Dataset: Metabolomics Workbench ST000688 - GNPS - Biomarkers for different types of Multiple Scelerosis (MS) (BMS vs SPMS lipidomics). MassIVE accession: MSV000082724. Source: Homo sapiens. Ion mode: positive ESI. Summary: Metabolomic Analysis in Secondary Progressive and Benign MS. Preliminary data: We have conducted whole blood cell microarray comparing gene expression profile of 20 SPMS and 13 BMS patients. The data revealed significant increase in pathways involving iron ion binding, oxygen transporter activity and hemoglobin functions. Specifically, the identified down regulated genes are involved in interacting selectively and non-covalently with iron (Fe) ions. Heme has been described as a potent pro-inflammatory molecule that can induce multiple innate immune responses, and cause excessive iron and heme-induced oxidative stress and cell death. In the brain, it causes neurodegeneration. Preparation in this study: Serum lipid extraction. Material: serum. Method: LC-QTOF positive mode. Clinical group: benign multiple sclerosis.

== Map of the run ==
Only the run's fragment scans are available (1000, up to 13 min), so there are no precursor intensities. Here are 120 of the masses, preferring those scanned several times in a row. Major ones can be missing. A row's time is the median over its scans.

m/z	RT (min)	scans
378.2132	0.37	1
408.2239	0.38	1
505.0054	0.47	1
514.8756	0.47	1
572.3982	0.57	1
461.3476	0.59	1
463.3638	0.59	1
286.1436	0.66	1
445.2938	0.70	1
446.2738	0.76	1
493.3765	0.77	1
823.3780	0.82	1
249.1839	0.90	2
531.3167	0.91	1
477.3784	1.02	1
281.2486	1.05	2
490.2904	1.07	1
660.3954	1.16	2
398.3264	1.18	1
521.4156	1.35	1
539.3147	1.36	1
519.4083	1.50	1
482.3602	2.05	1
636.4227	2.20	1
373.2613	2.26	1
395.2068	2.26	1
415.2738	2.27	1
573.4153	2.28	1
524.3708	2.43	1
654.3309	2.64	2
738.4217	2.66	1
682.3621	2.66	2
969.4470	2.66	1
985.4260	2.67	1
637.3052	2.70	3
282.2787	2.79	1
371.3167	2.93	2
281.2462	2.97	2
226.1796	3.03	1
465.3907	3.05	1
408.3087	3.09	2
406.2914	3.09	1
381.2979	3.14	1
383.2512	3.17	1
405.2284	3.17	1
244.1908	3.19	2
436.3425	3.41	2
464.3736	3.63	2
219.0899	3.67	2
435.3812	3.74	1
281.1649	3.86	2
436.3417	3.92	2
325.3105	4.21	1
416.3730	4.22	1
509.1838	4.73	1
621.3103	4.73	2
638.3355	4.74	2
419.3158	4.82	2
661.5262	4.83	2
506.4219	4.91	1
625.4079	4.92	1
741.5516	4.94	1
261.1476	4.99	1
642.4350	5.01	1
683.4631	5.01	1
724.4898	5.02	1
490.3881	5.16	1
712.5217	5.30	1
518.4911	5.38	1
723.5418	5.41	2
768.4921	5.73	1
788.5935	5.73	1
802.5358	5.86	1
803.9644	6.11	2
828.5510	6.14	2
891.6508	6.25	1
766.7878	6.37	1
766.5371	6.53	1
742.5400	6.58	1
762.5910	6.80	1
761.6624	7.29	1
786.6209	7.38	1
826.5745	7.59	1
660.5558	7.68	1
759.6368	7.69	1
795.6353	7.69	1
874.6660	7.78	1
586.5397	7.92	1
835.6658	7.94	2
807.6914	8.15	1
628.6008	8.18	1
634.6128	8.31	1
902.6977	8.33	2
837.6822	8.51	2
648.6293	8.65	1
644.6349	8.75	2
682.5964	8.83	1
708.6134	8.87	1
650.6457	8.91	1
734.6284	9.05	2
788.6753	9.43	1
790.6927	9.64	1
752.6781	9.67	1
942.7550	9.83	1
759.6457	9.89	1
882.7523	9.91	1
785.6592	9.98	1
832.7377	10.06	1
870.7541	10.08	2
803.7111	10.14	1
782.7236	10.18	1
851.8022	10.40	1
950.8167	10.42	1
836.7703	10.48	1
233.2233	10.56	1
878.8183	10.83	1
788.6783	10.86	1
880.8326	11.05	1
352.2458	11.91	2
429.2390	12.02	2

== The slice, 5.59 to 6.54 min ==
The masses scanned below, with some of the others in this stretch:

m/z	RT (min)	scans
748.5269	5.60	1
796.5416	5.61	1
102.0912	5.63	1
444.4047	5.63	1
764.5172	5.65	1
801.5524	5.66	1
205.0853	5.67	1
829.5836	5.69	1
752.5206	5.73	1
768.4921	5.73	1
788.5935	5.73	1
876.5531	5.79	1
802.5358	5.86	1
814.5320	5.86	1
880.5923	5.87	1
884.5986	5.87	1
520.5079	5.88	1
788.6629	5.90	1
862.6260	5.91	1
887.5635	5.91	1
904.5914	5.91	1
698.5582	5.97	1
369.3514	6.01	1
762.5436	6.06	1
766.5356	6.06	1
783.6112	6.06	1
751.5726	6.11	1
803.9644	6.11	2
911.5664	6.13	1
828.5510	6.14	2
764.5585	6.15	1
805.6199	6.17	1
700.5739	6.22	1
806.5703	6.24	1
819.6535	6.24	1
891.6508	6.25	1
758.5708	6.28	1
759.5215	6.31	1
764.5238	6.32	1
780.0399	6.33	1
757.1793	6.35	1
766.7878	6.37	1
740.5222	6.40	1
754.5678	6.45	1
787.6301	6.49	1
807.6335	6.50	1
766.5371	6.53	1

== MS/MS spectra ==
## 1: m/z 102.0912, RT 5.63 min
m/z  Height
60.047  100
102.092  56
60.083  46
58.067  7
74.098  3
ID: Best ion formula, uncertain: C5H12NO+.

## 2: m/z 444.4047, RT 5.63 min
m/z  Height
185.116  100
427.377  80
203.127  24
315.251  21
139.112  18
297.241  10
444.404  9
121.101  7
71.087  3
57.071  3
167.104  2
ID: Ion formula C26H54NO4+; adduct and structure open. Estimated probability 1.00. Class: Fatty Acyls.
Peak assignments:
444.404 = C26H54NO4+ precursor
427.377 = C26H51O4+ (NH3 lost)
315.251 = C18H35O4+
203.127 = C10H19O4+
185.116 = C10H17O3+
139.112 = C9H15O+
121.101 = C9H13+

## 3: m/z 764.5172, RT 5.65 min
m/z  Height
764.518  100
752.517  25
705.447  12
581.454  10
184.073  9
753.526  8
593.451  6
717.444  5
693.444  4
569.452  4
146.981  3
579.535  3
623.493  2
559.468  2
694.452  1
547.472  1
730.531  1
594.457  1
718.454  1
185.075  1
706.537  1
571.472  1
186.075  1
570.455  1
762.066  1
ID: Ion formula C41H76NNaO8P+; adduct and structure open. Estimated probability 0.97. Class: Glycerophospholipids.
Peak assignments:
764.518 = C41H76NNaO8P+ precursor
705.447 = C38H67NaO8P+ (C3H9N lost)
693.444 = C37H67NaO8P+ (C4H9N lost)
146.981 = C2H5NaO4P+

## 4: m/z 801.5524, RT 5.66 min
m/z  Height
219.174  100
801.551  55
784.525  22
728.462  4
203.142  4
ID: Tentatively Irganox 3114, CC(C)(C)c1cc(Cn2c(=O)n(Cc3cc(C(C)(C)C)c(O)c(C(C)(C)C)c3)c(=O)n(Cc3cc(C(C)(C)C)c(O)c(C(C)(C)C)c3)c2=O)cc(C(C)(C)C)c1O (C48H69N3O6, [M+NH4]+). Estimated probability 0.65. Class: Benzene and substituted derivatives.
Peak assignments:
801.551 = C48H73N4O6+ precursor
784.525 = C48H70N3O6+ (NH3 lost)
219.174 = C15H23O+
Possible structures for C48H69N3O6 [M+NH4]+ (probability):
Irganox 3114, CC(C)(C)c1cc(Cn2c(=O)n(Cc3cc(C(C)(C)C)c(O)c(C(C)(C)C)c3)c(=O)n(Cc3cc(C(C)(C)C)c(O)c(C(C)(C)C)c3)c2=O)cc(C(C)(C)C)c1O: 0.65
not listed: 0.35

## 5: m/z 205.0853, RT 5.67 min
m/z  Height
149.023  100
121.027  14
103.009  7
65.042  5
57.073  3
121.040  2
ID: Best ion formula, uncertain: C12H13O3+. This spectrum alone may not be enough to confirm it. Estimated probability 0.60.
Peak assignments:
149.023 = C8H5O3+ (C4H8 lost)
Possible structures for C12H14O4 [M+H-H2O]+ (probability):
Monobutyl phthalate, CCCCOC(=O)c1ccccc1C(=O)O: 0.44
not listed: 0.56

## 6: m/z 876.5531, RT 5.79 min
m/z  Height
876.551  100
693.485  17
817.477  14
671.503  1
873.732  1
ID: C50H80NNaO8P+; most likely C50H80NO8P as [M+Na]+. No structure assigned. Estimated probability 0.91. Class: Glycerophospholipids.
Peak assignments:
876.551 = C50H80NNaO8P+ precursor
817.477 = C47H71NaO8P+ (C3H9N lost)

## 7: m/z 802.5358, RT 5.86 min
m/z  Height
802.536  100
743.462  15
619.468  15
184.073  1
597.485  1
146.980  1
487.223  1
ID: Probably PC 36:5, C44H78NO8P, as [M+Na]+. Estimated probability 0.86.
Peak assignments:
802.536 = C44H78NNaO8P+ precursor
743.462 = C41H69NaO8P+ (C3H9N lost)
146.980 = C2H5NaO4P+

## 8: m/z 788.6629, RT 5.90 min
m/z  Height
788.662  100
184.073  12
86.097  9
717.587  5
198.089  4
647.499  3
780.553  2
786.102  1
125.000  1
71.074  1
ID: A weak lead: SM 39:2;O2, C44H87N2O6P, [M+NH4]+. Estimated probability 0.64.
Peak assignments:
788.662 = C44H91N3O6P+ precursor
717.587 = C40H82N2O6P+ (C4H9N lost)
198.089 = C6H17NO4P+
184.073 = C5H15NO4P+
125.000 = C2H6O4P+
86.097 = C5H12N+

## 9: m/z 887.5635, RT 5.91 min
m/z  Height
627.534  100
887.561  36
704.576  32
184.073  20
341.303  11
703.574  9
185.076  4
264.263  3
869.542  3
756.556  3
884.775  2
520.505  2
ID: A weak lead: PI 38:4, C47H83O13P, [M+H]+. Estimated probability 0.57.
Peak assignments:
887.561 = C47H84O13P+ precursor
627.534 = C41H71O4+
341.303 = C21H41O3+

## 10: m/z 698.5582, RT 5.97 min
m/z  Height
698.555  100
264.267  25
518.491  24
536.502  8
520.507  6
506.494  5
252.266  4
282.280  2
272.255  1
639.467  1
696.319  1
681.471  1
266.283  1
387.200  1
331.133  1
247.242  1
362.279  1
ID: Fragments are those of a hexosylceramide. Mass fits HexCer 18:1;O2/16:1, C40H75NO8, as [M+H]+.
Peak assignments:
698.555 = C40H76NO8+ precursor
536.502 = C34H66NO3+
520.507 = C34H66NO2+
518.491 = C34H64NO2+
506.494 = C33H64NO2+
282.280 = C18H36NO+
264.267 = C18H34N+
252.266 = C17H34N+

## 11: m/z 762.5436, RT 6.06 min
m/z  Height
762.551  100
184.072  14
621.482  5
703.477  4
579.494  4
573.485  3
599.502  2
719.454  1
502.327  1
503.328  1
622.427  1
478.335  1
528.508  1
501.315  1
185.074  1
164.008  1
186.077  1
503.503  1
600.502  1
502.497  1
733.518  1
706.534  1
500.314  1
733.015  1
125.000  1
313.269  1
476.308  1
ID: [M+H]+ of PC O-36:7, C44H76NO7P (rule-based lipid annotation).
Peak assignments:
762.551 = C44H77NO7P+ precursor
733.518 = C43H74O7P+ (CH3N lost)
599.502 = C39H67O4+
573.485 = C37H65O4+
503.328 = C30H48O4P+
502.497 = C34H64NO+
502.327 = C26H49NO6P+
501.315 = C30H46O4P+
500.314 = C26H47NO6P+
184.072 = C5H15NO4P+
125.000 = C2H6O4P+

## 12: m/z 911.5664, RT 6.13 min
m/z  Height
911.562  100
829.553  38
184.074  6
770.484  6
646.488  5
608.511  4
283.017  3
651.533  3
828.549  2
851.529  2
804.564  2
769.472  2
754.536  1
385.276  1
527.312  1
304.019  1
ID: A weak lead: PI 38:3, C47H85O13P, [M+Na]+. Another ion of the same compound would help confirm this. Estimated probability 0.69.

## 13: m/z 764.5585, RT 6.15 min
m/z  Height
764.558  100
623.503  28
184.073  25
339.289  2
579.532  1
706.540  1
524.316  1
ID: Lipid: PC O-36:6 (C44H78NO7P, [M+H]+).
Peak assignments:
764.558 = C44H79NO7P+ precursor
579.532 = C37H71O4+
339.289 = C21H39O3+
184.073 = C5H15NO4P+

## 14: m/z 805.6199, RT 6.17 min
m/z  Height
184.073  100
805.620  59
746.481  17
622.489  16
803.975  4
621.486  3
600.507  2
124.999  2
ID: C47H86N2O6P+; most likely C47H85N2O6P as [M+H]+. No structure assigned. A better scan would help confirm this. Estimated probability 0.84.
Peak assignments:
805.620 = C47H86N2O6P+ precursor
184.073 = C5H15NO4P+

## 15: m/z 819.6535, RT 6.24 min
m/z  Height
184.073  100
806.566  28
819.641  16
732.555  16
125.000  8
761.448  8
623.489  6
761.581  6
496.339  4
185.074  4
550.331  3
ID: Best ion formula, uncertain: C45H92N2O8P+. Estimated probability 0.74.
Peak assignments:
761.581 = C41H82N2O8P+ (C4H10 lost)
732.555 = C40H79NO8P+ (C5H13N lost)
496.339 = C24H51NO7P+
184.073 = C5H15NO4P+
125.000 = C2H6O4P+

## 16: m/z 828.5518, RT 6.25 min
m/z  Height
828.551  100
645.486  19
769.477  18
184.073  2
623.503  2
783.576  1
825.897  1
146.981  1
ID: C46H80NNaO8P+; most likely C46H80NO8P as [M+Na]+. No structure assigned. Estimated probability 0.92. Class: Glycerophospholipids.
Peak assignments:
828.551 = C46H80NNaO8P+ precursor
769.477 = C43H71NaO8P+ (C3H9N lost)

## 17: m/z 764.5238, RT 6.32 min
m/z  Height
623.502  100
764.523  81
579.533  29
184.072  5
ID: Ion formula C43H75NO8P+; adduct and structure open. A better scan would help confirm this. Estimated probability 0.92.
Peak assignments:
764.523 = C43H75NO8P+ precursor
623.502 = C41H67O4+
579.533 = C37H71O4+
184.072 = C5H15NO4P+

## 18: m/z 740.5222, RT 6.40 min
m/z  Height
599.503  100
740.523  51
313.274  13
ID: Ion formula C41H75NO8P+; adduct and structure open. Estimated probability 1.00.
Peak assignments:
740.523 = C41H75NO8P+ precursor
599.503 = C39H67O4+
313.274 = C19H37O3+

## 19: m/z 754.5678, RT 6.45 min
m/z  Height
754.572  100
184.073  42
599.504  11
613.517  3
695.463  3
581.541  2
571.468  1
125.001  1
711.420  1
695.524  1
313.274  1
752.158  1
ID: Best ion formula, uncertain: C43H81NO7P+.
Peak assignments:
754.572 = C43H81NO7P+ precursor
613.517 = C40H69O4+
599.504 = C39H67O4+
184.073 = C5H15NO4P+

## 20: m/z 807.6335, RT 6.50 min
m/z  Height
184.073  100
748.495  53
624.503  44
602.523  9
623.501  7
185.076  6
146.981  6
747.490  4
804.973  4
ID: A weak lead: SM 42:5;O2, C47H87N2O6P, [M+H]+. Estimated probability 0.69.
Peak assignments:
184.073 = C5H15NO4P+

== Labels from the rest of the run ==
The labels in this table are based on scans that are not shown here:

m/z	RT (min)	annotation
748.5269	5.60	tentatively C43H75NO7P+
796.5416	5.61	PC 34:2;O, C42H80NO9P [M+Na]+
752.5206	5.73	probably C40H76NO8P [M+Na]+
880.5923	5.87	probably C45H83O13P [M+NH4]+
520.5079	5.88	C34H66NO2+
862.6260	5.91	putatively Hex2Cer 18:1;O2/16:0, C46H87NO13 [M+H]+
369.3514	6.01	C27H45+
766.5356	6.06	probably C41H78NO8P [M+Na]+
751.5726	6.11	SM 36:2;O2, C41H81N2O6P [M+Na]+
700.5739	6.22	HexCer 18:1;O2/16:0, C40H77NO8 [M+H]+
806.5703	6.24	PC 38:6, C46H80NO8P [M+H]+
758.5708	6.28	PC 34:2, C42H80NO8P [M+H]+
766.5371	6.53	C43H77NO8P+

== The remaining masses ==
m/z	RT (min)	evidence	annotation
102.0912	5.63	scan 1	tentatively C5H12NO+
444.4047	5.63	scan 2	C26H54NO4+
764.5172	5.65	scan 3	C41H76NNaO8P+
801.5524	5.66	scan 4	tentatively Irganox 3114, C48H69N3O6 [M+NH4]+, usually a lab contaminant
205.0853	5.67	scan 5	tentatively C12H13O3+
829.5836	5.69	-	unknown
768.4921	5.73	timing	probably [M+K]+ of the molecule that gives 752.5206 (C40H76NO8P)
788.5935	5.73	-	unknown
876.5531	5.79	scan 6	probably C50H80NO8P [M+Na]+
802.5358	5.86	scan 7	likely PC 36:5, C44H78NO8P [M+Na]+
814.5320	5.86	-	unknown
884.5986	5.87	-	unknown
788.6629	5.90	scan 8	tentatively SM 39:2;O2, C44H87N2O6P [M+NH4]+
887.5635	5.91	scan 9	tentatively PI 38:4, C47H83O13P [M+H]+
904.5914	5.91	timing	probably [M+NH4]+ of the molecule that gives 887.5635 (tentatively PI 38:4)
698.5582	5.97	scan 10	HexCer 18:1;O2/16:1, C40H75NO8 [M+H]+
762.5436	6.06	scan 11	PC O-36:7, C44H76NO7P [M+H]+
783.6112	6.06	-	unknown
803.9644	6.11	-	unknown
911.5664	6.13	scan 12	tentatively PI 38:3, C47H85O13P [M+Na]+
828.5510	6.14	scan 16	probably C46H80NO8P [M+Na]+
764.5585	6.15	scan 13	PC O-36:6, C44H78NO7P [M+H]+
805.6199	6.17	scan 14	probably C47H85N2O6P [M+H]+
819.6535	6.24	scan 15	tentatively C45H92N2O8P+
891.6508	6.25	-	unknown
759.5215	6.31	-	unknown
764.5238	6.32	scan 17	probably C43H75NO8P+
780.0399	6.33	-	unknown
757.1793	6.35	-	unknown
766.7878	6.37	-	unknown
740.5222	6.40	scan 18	C41H75NO8P+
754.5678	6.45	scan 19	tentatively C43H81NO7P+
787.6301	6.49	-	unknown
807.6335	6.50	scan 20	tentatively SM 42:5;O2, C47H87N2O6P [M+H]+

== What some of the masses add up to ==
- At 5.73 min, 2 masses probably come from one molecule, C40H76NO8P: 752.5206 [M+Na]+ and 768.4921 [M+K]+.
- At 5.91 min, 2 masses probably come from one molecule, tentatively PI 38:4 (C47H83O13P): 887.5635 [M+H]+ and 904.5914 [M+NH4]+.